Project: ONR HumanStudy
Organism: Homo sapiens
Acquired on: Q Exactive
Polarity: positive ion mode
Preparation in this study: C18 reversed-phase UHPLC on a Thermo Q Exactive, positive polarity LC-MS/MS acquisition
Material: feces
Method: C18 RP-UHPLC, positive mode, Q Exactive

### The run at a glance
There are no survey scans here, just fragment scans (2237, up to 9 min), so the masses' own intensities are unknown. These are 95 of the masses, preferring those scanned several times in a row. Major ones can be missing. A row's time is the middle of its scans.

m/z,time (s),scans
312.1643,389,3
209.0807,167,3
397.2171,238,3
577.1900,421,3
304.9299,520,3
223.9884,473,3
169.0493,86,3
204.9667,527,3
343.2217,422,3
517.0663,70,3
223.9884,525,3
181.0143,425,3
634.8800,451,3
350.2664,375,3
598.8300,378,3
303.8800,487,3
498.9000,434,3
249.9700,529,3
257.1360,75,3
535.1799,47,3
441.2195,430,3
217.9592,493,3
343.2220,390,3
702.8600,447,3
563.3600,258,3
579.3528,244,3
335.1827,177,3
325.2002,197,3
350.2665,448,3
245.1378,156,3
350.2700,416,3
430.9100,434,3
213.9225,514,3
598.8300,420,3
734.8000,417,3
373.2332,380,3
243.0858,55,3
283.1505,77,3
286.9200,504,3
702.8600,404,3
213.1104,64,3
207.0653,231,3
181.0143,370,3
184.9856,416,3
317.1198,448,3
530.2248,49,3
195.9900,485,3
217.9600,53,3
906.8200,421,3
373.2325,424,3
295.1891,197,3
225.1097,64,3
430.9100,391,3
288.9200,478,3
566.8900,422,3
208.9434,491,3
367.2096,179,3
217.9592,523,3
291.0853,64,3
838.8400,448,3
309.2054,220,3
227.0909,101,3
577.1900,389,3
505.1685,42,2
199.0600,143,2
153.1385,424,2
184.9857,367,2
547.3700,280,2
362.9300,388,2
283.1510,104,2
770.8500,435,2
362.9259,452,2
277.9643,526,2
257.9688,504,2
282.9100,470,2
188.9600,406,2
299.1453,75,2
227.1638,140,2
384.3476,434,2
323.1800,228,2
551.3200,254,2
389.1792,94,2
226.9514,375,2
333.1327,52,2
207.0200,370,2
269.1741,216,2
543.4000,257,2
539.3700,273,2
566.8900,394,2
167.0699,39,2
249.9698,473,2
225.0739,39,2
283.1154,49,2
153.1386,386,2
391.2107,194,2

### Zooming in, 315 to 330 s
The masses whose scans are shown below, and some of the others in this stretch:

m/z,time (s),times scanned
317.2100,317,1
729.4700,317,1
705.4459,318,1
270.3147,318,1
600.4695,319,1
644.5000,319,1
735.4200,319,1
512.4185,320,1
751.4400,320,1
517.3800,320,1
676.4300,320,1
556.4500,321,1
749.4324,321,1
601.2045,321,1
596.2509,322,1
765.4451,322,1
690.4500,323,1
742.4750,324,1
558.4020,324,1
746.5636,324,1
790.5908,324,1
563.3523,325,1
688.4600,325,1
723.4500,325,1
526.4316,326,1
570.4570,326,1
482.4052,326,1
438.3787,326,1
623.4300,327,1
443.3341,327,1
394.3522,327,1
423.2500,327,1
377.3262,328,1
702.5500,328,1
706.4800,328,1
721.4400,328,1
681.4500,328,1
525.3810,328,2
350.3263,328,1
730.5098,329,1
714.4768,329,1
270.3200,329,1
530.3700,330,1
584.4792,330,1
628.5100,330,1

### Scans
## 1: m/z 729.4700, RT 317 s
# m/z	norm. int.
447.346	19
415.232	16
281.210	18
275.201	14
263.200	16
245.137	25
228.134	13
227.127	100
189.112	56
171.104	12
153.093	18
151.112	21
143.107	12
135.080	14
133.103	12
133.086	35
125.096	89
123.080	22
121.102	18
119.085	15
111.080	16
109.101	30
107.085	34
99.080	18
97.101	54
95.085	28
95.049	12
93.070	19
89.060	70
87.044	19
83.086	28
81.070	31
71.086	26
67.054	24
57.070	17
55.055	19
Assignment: Formula candidates: C39H70O10P+, score 0.19. Fragments with one fitting formula: 121.102 C9H13+, 97.101 C7H13+, 89.060 C4H9O2+, 87.044 C4H7O2+, 83.086 C6H11+, 81.070 C6H9+, 71.086 C5H11+, 67.054 C5H7+, 57.070 C4H9+, 55.055 C4H7+.

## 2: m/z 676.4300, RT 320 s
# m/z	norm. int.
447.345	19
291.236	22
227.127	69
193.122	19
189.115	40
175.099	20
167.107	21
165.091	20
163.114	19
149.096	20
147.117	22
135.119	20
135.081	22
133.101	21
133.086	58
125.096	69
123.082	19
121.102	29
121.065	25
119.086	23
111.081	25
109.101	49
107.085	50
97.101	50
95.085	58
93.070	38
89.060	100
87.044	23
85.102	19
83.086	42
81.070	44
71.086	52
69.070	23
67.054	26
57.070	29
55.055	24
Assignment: Fragments with one fitting formula: 147.117 C11H15+, 121.102 C9H13+, 119.086 C9H11+, 109.101 C8H13+, 97.101 C7H13+, 93.070 C7H9+, 89.060 C4H9O2+, 87.044 C4H7O2+, 85.102 C6H13+, 83.086 C6H11+, 81.070 C6H9+, 71.086 C5H11+, 69.070 C5H9+, 67.054 C5H7+, 57.070 C4H9+, 55.055 C4H7+.

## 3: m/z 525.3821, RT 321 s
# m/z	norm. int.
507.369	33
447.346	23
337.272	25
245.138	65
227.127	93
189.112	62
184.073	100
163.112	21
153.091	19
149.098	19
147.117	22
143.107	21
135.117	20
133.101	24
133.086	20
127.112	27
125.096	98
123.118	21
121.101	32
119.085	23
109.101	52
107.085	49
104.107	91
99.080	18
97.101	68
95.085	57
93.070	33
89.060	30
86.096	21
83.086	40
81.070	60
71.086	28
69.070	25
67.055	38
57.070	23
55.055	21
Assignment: Mass differences fit H2O to 507.369. Fragments with one fitting formula: 147.117 C11H15+, 135.117 C10H15+, 123.118 C9H15+, 121.101 C9H13+, 104.107 C5H14NO+, 97.101 C7H13+, 89.060 C4H9O2+, 86.096 C5H12N+, 83.086 C6H11+, 81.070 C6H9+, 71.086 C5H11+, 69.070 C5H9+, 67.055 C5H7+, 57.070 C4H9+, 55.055 C4H7+.

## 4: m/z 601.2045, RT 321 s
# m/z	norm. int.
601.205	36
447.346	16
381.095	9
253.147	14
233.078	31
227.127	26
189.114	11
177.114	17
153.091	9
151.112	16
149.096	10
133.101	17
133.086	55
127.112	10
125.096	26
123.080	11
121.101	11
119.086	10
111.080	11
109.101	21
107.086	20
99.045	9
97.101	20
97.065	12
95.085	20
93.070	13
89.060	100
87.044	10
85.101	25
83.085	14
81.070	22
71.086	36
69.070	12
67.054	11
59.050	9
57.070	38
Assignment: Likely formula C32H34O10 ([M+Na]+, ion C32H34NaO10+). Another ion of the same compound would help confirm this.
Annotated peaks:
- 57.070 C4H9+
- 59.050 C3H7O+
- 67.054 C5H7+
- 69.070 C5H9+
- 71.086 C5H11+
- 81.070 C6H9+
- 83.085 C6H11+
- 85.101 C6H13+
- 87.044 C4H7O2+
- 89.060 C4H9O2+
- 93.070 C7H9+
- 95.085 C7H11+
- 97.065 C6H9O+
- 97.101 C7H13+
- 99.045 C5H7O2+
- 107.086 C8H11+
- 109.101 C8H13+
- 111.080 C7H11O+
- 119.086 C9H11+
- 121.101 C9H13+
- 127.112 C8H15O+
- 133.086 C6H13O3+
- 133.101 C10H13+
- 149.096 C10H13O+
- 151.112 C10H15O+
- 153.091 C9H13O2+
- 233.078 C11H14NaO4+
- 601.205 precursor

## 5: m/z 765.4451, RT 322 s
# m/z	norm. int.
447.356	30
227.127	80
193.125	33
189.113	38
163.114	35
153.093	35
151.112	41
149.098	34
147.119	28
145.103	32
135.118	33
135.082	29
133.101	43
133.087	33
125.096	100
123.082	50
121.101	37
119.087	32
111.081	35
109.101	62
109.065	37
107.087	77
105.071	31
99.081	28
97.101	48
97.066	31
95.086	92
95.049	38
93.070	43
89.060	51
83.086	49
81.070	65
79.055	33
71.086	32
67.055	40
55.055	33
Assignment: Fragments with one fitting formula: 133.101 C10H13+, 107.087 C8H11+, 97.101 C7H13+, 95.086 C7H11+, 89.060 C4H9O2+, 83.086 C6H11+, 81.070 C6H9+, 79.055 C6H7+, 71.086 C5H11+, 67.055 C5H7+, 55.055 C4H7+.

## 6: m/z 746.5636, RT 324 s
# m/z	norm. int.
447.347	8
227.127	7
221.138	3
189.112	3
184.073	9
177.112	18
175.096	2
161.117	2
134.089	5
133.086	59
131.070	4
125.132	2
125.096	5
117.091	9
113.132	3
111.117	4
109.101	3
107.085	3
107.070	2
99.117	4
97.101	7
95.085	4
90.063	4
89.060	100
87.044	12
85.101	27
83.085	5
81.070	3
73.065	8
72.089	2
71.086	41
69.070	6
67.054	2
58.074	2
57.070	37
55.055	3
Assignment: Likely formula C37H76O13 ([M+NH4]+, ion C37H80NO13+). Likely class: Organooxygen compounds.
Annotated peaks:
- 57.070 C4H9+
- 69.070 C5H9+
- 71.086 C5H11+
- 73.065 C4H9O+
- 83.085 C6H11+
- 85.101 C6H13+
- 87.044 C4H7O2+
- 89.060 C4H9O2+
- 97.101 C7H13+
- 99.117 C7H15+
- 117.091 C6H13O2+
- 133.086 C6H13O3+
- 177.112 C8H17O4+
- 227.127 C12H19O4+

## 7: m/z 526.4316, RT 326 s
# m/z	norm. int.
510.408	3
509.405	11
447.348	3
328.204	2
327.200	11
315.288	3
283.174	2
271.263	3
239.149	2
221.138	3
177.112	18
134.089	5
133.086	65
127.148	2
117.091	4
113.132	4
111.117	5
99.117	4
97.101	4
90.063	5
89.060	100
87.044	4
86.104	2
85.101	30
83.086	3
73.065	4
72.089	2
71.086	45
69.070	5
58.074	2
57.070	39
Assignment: Tentatively CCCCCCCCCCCCCOCCOCCOCCOCCOCCOCCOCCO or a related isomer (C27H56O8, [M+NH4]+). Likely class: Organooxygen compounds.
Annotated peaks:
- 57.070 C4H9+
- 69.070 C5H9+
- 71.086 C5H11+
- 73.065 C4H9O+
- 85.101 C6H13+
- 99.117 C7H15+
- 111.117 C8H15+
- 117.091 C6H13O2+
- 327.200 C14H31O8+
- 509.405 C27H57O8+ loss of NH3

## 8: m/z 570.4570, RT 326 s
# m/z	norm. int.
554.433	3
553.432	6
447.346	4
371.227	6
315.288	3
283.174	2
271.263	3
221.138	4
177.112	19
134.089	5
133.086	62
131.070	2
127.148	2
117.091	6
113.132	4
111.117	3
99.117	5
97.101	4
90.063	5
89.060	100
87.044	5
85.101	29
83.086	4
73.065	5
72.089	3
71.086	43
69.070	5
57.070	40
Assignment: Tentatively CCCCCCCCCCCCCOCCOCCOCCOCCOCCOCCOCCOCCO or a related isomer (C29H60O9, [M+NH4]+).
Annotated peaks:
- 57.070 C4H9+
- 69.070 C5H9+
- 71.086 C5H11+
- 73.065 C4H9O+
- 85.101 C6H13+
- 87.044 C4H7O2+
- 89.060 C4H9O2+
- 99.117 C7H15+
- 117.091 C6H13O2+
- 133.086 C6H13O3+
- 177.112 C8H17O4+
- 371.227 C16H35O9+
- 553.432 C29H61O9+ loss of NH3
Ranked candidates for C29H60O9 [M+NH4]+:
- CCCCCCCCCCCCCOCCOCCOCCOCCOCCOCCOCCOCCO (0.41)
- CC(C)CCCCCCCCCCOCCOCCOCCOCCOCCOCCOCCOCCO (0.10)
- not listed (0.49)

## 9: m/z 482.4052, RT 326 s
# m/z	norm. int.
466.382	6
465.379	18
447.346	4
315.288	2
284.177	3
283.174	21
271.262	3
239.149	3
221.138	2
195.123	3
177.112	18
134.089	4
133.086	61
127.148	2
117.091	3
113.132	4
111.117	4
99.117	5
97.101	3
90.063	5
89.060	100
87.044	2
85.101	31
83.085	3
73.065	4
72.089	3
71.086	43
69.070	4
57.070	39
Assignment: Likely formula C25H52O7 ([M+NH4]+, ion C25H56NO7+). Likely class: Organooxygen compounds.
Annotated peaks:
- 57.070 C4H9+
- 69.070 C5H9+
- 71.086 C5H11+
- 85.101 C6H13+
- 99.117 C7H15+
- 283.174 C12H27O7+
- 465.379 C25H53O7+ loss of NH3

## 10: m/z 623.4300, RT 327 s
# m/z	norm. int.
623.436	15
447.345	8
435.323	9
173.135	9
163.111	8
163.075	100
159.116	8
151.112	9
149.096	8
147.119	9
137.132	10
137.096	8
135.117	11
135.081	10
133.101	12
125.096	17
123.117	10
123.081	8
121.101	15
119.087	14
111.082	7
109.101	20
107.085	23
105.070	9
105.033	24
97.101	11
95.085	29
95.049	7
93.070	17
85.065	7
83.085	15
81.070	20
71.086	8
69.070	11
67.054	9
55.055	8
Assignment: Formula candidates: C39H59O6+, score 0.15. Fragments with one fitting formula: 133.101 C10H13+, 111.082 C7H11O+, 105.070 C8H9+, 97.101 C7H13+, 83.085 C6H11+, 81.070 C6H9+, 71.086 C5H11+, 69.070 C5H9+, 67.054 C5H7+, 55.055 C4H7+.

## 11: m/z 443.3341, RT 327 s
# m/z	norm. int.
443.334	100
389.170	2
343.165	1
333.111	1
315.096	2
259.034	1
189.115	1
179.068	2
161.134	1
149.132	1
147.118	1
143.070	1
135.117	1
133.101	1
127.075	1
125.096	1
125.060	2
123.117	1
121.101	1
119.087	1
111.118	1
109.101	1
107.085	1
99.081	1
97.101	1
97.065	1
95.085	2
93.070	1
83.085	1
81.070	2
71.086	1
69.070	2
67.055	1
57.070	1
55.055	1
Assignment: Likely formula C23H48O6 ([M+Na]+, ion C23H48NaO6+). Another ion of the same compound would help confirm this.
Annotated peaks:
- 55.055 C4H7+
- 57.070 C4H9+
- 67.055 C5H7+
- 69.070 C5H9+
- 71.086 C5H11+
- 81.070 C6H9+
- 83.085 C6H11+
- 93.070 C7H9+
- 95.085 C7H11+
- 97.065 C6H9O+
- 97.101 C7H13+
- 99.081 C6H11O+
- 107.085 C8H11+
- 109.101 C8H13+
- 111.118 C8H15+
- 119.087 C9H11+
- 121.101 C9H13+
- 123.117 C9H15+
- 125.060 C7H9O2+
- 127.075 C7H11O2+
- 133.101 C10H13+
- 135.117 C10H15+
- 143.070 C7H11O3+
- 147.118 C11H15+
- 149.132 C11H17+
- 161.134 C12H17+
- 443.334 precursor

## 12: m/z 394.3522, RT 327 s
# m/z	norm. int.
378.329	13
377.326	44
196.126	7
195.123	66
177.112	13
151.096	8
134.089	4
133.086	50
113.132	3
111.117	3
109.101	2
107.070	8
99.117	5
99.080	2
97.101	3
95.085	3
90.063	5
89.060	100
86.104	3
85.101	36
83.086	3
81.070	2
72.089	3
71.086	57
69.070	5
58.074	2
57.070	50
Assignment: Likely formula C21H44O5 ([M+NH4]+, ion C21H48NO5+). Likely class: Organooxygen compounds.
Annotated peaks:
- 57.070 C4H9+
- 69.070 C5H9+
- 71.086 C5H11+
- 85.101 C6H13+
- 99.117 C7H15+
- 107.070 C4H11O3+
- 151.096 C6H15O4+
- 195.123 C8H19O5+
- 377.326 C21H45O5+ loss of NH3

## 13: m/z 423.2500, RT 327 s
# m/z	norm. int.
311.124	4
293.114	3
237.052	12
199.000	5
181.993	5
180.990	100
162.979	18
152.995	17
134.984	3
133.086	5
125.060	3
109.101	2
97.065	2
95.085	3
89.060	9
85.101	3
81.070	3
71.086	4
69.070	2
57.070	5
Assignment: Ion formula probably C20H40O7P+.
Annotated peaks:
- 57.070 C4H9+
- 71.086 C5H11+
- 89.060 C4H9O2+
- 133.086 C6H13O3+
- 152.995 C3H6O5P+
- 162.979 C4H4O5P+
- 180.990 C4H6O6P+
- 199.000 C4H8O7P+
- 237.052 C8H14O6P+
Ranked candidates for C20H39O7P [M+H]+:
- (1,4-dioctoxy-1,4-dioxobutan-2-yl)phosphonic acid, CCCCCCCCOC(=O)CC(C(=O)OCCCCCCCC)P(=O)(O)O (0.13)
- dibutyl 2-dibutoxyphosphorylbutanedioate, CCCCOC(=O)CC(C(=O)OCCCC)P(=O)(OCCCC)OCCCC (0.09)
- not listed (0.78)

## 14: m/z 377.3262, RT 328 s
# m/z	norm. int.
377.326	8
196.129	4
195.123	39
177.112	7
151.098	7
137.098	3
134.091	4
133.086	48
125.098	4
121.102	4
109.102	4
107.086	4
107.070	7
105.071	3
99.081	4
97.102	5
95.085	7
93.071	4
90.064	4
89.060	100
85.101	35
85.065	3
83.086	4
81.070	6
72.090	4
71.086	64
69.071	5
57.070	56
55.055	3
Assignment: Appears at about the same time as scan 12, and together they fit one molecule, C21H44O5, as [M+NH4]+ there and [M+H]+ here. Tentatively 2-[2-[2-(2-tridecoxyethoxy)ethoxy]ethoxy]ethanol, CCCCCCCCCCCCCOCCOCCOCCOCCO or a related isomer (C21H44O5, [M+H]+).
Annotated peaks:
- 57.070 C4H9+
- 69.071 C5H9+
- 71.086 C5H11+
- 81.070 C6H9+
- 83.086 C6H11+
- 85.101 C6H13+
- 95.085 C7H11+
- 97.102 C7H13+
- 99.081 C6H11O+
- 107.070 C4H11O3+
- 107.086 C8H11+
- 195.123 C8H19O5+
- 377.326 precursor

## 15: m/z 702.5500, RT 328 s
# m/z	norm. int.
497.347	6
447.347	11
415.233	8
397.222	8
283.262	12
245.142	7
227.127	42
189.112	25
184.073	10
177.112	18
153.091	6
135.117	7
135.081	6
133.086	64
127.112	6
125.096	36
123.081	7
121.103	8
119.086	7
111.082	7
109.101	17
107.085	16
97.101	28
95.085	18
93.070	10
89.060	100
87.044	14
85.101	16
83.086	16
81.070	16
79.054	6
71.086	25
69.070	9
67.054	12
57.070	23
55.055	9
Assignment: Formula candidates: C39H76NO9+, score 0.33. Fragments with one fitting formula: 135.117 C10H15+, 121.103 C9H13+, 119.086 C9H11+, 111.082 C7H11O+, 97.101 C7H13+, 89.060 C4H9O2+, 87.044 C4H7O2+, 85.101 C6H13+, 83.086 C6H11+, 81.070 C6H9+, 79.054 C6H7+, 71.086 C5H11+, 69.070 C5H9+, 67.054 C5H7+, 57.070 C4H9+, 55.055 C4H7+.

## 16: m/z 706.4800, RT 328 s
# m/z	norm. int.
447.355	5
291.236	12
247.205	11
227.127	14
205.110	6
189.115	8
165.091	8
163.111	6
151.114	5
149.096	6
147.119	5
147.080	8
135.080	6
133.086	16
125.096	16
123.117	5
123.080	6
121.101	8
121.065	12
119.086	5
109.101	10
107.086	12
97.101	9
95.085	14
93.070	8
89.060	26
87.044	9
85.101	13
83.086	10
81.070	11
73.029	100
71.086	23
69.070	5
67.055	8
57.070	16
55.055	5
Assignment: Likely formula C36H64O12 ([M+NH4]+, ion C36H68NO12+). A better scan would help confirm this.
Annotated peaks:
- 55.055 C4H7+
- 57.070 C4H9+
- 67.055 C5H7+
- 69.070 C5H9+
- 71.086 C5H11+
- 73.029 C3H5O2+
- 81.070 C6H9+
- 83.086 C6H11+
- 85.101 C6H13+
- 87.044 C4H7O2+
- 89.060 C4H9O2+
- 93.070 C7H9+
- 95.085 C7H11+
- 97.101 C7H13+
- 107.086 C8H11+
- 109.101 C8H13+
- 119.086 C9H11+
- 121.065 C8H9O+
- 121.101 C9H13+
- 123.117 C9H15+
- 133.086 C6H13O3+
- 135.080 C9H11O+
- 147.080 C10H11O+
- 149.096 C10H13O+
- 163.111 C11H15O+
- 165.091 C10H13O2+
- 227.127 C12H19O4+
- 247.205 C17H27O+
Ranked candidates for C36H64O12 [M+NH4]+:
- CCCCCCCCCc1ccc(OCCOCCOCCOCCOCCOCCOCCOCCOCCOCCOC=O)cc1 (in silico) (0.11)
- CCCCCCCCCc1ccc(OCCOCCOCCOCCOCCOCCOCCOCCOCCOCC(=O)OC)cc1 (0.06)
- CCCCCCCCCc1ccc(OCCOCCOCCOCCOCCOCCOCCOCCOCCOCCC(=O)O)cc1 (0.05)
- not listed (0.78)

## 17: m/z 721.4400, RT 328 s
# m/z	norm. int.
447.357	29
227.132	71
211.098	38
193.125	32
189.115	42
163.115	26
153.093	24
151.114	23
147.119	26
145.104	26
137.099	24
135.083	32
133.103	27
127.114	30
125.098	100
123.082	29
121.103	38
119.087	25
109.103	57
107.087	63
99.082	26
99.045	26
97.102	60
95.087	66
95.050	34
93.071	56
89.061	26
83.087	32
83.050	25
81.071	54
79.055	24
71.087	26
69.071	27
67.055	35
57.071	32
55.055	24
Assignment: Fragments with one fitting formula: 109.103 C8H13+, 107.087 C8H11+, 99.082 C6H11O+, 99.045 C5H7O2+, 97.102 C7H13+, 95.087 C7H11+, 93.071 C7H9+, 89.061 C4H9O2+, 83.087 C6H11+, 83.050 C5H7O+, 81.071 C6H9+, 79.055 C6H7+, 71.087 C5H11+, 69.071 C5H9+, 67.055 C5H7+, 57.071 C4H9+, 55.055 C4H7+.

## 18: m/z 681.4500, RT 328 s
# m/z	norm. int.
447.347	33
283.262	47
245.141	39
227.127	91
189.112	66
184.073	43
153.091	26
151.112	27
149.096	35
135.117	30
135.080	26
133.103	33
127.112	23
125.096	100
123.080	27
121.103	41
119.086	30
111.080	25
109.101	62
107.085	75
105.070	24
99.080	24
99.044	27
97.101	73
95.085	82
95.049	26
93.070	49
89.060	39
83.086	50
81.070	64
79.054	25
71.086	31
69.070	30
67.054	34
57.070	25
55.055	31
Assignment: Fragments with one fitting formula: 121.103 C9H13+, 119.086 C9H11+, 109.101 C8H13+, 105.070 C8H9+, 97.101 C7H13+, 89.060 C4H9O2+, 83.086 C6H11+, 81.070 C6H9+, 79.054 C6H7+, 71.086 C5H11+, 69.070 C5H9+, 67.054 C5H7+, 57.070 C4H9+, 55.055 C4H7+.

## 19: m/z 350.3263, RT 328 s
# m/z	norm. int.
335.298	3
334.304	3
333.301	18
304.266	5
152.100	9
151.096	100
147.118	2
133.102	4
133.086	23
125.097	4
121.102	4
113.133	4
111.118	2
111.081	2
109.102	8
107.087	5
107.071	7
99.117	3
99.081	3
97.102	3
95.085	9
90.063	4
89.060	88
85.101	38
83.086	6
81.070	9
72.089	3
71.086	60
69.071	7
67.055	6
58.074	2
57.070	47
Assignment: Tentatively 2-[2-(2-tridecoxyethoxy)ethoxy]ethanol, CCCCCCCCCCCCCOCCOCCOCCO or a related isomer (C19H40O4, [M+NH4]+).
Annotated peaks:
- 57.070 C4H9+
- 67.055 C5H7+
- 69.071 C5H9+
- 71.086 C5H11+
- 81.070 C6H9+
- 83.086 C6H11+
- 85.101 C6H13+
- 95.085 C7H11+
- 107.071 C4H11O3+
- 107.087 C8H11+
- 109.102 C8H13+
- 113.133 C8H17+
- 133.102 C10H13+
- 151.096 C6H15O4+
- 333.301 C19H41O4+ loss of NH3

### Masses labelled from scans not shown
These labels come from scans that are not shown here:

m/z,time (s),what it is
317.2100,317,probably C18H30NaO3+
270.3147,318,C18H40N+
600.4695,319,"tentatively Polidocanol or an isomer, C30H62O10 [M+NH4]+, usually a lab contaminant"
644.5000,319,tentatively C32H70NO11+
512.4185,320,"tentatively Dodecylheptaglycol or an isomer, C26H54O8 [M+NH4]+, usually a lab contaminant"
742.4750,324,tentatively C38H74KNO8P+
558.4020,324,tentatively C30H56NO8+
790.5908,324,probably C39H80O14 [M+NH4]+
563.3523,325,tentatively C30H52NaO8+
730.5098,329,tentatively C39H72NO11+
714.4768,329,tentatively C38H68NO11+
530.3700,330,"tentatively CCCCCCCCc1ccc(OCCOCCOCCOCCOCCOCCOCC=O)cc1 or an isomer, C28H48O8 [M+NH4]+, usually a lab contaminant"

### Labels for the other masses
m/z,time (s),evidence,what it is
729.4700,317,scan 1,not assigned
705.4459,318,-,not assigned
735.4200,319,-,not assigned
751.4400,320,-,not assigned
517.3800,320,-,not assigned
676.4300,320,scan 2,not assigned
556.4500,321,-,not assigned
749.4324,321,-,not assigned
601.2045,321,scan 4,probably C32H34O10 [M+Na]+
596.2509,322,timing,probably [M+NH4]+ of the molecule that gives 601.2045 (C32H34O10)
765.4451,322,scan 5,not assigned
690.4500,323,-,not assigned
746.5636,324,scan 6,probably C37H76O13 [M+NH4]+
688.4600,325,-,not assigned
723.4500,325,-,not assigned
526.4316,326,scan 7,"tentatively CCCCCCCCCCCCCOCCOCCOCCOCCOCCOCCOCCO or an isomer, C27H56O8 [M+NH4]+, usually a lab contaminant"
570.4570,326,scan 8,"tentatively CCCCCCCCCCCCCOCCOCCOCCOCCOCCOCCOCCOCCO or an isomer, C29H60O9 [M+NH4]+, usually a lab contaminant"
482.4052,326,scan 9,"probably C25H52O7 [M+NH4]+, in a PEG-type series, so probably a contaminant"
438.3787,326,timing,probably [M+NH4]+ of the molecule that gives 443.3341 (C23H48O6)
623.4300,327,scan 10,not assigned
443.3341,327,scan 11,probably C23H48O6 [M+Na]+
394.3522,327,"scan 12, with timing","probably [M+NH4]+ of the molecule that gives 377.3262 (C21H44O5), usually a lab contaminant"
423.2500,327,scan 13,tentatively C20H40O7P+
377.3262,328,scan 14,"tentatively 2-[2-[2-(2-tridecoxyethoxy)ethoxy]ethoxy]ethanol or an isomer, C21H44O5 [M+H]+, usually a lab contaminant"
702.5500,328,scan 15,not assigned
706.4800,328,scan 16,probably C36H64O12 [M+NH4]+
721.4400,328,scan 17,not assigned
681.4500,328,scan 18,not assigned
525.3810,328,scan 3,not assigned
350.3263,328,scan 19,"tentatively 2-[2-(2-tridecoxyethoxy)ethoxy]ethanol or an isomer, C19H40O4 [M+NH4]+, usually a lab contaminant"
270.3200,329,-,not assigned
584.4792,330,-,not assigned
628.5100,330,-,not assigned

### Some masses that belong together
- At 321 s, 2 masses probably come from one molecule, C32H34O10: 601.2045 [M+Na]+ and 596.2509 [M+NH4]+.
- At 327 s, 2 masses probably come from one molecule, C23H48O6: 443.3341 [M+Na]+ and 438.3787 [M+NH4]+.
- At 328 s, 2 masses probably come from one molecule, tentatively 2-[2-[2-(2-tridecoxyethoxy)ethoxy]ethoxy]ethanol or an isomer (C21H44O5), usually a lab contaminant: 377.3262 [M+H]+ and 394.3522 [M+NH4]+.